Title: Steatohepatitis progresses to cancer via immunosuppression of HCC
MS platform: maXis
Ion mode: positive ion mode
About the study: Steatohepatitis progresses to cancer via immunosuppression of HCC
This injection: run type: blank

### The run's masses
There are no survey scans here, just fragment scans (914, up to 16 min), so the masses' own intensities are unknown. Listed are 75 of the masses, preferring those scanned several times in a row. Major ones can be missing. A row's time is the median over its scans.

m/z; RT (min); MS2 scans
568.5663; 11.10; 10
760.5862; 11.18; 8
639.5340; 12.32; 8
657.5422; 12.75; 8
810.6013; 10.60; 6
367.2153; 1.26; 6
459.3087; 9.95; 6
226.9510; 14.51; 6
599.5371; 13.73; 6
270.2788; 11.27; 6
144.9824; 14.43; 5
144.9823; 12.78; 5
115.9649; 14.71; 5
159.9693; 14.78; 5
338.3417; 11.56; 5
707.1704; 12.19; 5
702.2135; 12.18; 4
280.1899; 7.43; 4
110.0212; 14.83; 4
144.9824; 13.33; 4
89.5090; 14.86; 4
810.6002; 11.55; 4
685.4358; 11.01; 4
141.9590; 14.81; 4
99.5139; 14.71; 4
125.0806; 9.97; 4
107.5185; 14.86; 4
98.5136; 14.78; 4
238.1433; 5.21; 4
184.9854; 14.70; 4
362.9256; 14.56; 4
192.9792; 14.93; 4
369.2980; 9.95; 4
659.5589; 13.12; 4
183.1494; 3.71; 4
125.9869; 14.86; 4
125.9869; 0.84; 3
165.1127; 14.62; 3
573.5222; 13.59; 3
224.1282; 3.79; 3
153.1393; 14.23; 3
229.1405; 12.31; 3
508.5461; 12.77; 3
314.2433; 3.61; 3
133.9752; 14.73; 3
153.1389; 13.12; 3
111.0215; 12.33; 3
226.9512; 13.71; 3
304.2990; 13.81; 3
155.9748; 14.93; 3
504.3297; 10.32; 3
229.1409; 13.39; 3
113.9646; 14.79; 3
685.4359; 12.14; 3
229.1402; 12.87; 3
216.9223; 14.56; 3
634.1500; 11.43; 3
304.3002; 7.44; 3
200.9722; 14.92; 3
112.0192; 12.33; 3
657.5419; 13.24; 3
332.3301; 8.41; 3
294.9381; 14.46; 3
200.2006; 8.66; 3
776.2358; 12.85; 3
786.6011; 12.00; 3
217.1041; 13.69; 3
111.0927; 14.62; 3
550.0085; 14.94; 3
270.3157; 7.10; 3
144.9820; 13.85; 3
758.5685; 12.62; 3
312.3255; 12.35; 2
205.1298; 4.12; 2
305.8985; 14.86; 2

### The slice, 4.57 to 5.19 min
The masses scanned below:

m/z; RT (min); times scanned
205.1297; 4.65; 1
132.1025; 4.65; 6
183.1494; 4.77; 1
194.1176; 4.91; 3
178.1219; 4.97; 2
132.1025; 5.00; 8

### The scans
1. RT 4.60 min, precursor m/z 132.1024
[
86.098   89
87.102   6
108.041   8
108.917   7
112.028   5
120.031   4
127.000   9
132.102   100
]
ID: The ion is C6H14NO2+. A better scan would help confirm this.

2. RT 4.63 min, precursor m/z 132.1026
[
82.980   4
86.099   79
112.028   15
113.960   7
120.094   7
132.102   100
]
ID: The ion is C6H14NO2+. A better scan would help confirm this.

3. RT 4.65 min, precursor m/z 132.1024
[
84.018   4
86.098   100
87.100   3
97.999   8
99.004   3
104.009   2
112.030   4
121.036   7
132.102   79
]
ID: The ion is C6H14NO2+. A better scan would help confirm this.

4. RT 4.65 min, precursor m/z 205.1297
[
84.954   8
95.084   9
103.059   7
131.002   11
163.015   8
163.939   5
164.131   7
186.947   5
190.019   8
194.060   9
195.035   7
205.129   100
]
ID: Tentative composition C10H18N2NaO+. This ion alone may not settle the call.

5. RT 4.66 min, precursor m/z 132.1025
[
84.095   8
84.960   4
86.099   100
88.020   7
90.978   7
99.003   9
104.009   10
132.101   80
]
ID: Tentative composition C6H14NO2+.

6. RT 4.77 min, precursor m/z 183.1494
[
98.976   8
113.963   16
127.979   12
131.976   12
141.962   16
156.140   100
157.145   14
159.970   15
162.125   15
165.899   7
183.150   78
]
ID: Tentative composition C10H19N2O+. A better scan would help confirm this.
Assigned peaks: 156.140: C9H18NO+ (HCN lost) | 183.150: C10H19N2O+ precursor

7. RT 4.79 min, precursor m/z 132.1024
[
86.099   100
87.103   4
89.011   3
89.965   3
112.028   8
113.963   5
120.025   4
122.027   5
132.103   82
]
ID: The ion is C6H14NO2+. A better scan would help confirm this.

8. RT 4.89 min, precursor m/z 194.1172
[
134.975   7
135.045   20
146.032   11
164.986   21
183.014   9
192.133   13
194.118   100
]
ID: Tentative composition C11H16NO2+. A better scan would help confirm this.

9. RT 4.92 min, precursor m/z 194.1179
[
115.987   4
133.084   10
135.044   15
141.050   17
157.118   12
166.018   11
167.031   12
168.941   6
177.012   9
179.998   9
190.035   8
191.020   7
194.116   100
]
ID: Tentative composition C11H16NO2+. A better scan would help confirm this.

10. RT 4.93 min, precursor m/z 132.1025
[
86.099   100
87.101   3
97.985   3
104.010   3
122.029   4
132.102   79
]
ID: Tentative composition C6H14NO2+.

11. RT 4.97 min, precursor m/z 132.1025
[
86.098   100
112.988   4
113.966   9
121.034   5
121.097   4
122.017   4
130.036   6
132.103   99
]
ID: The ion is C6H14NO2+. A better scan would help confirm this.

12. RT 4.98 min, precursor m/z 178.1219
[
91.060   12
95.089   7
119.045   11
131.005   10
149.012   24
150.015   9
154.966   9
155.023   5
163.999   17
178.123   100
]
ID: The ion is C11H16NO+. A better scan would help confirm this.

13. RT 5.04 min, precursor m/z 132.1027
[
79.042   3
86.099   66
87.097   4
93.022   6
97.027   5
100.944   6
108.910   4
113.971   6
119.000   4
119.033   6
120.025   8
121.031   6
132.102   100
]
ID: Tentative composition C6H14NO2+.

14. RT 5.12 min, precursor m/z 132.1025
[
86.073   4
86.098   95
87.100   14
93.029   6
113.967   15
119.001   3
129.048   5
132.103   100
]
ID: The ion is C6H14NO2+. A better scan would help confirm this.

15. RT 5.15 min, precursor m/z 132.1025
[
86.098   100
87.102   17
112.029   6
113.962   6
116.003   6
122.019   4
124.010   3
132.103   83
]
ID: The ion is C6H14NO2+. A better scan would help confirm this.

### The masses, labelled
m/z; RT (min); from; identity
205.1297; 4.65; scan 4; tentatively C10H18N2NaO+
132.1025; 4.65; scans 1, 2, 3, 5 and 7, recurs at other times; probably C6H14NO2+ (perhaps background, or a peak's tail)
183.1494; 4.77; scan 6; tentatively C10H19N2O+
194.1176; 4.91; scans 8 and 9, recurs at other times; tentatively C11H16NO2+ (perhaps background, or a peak's tail)
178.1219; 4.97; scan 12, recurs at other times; probably C11H16NO+ (perhaps background, or a peak's tail)
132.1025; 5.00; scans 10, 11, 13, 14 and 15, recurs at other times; tentatively C6H14NO2+ (perhaps background, or a peak's tail)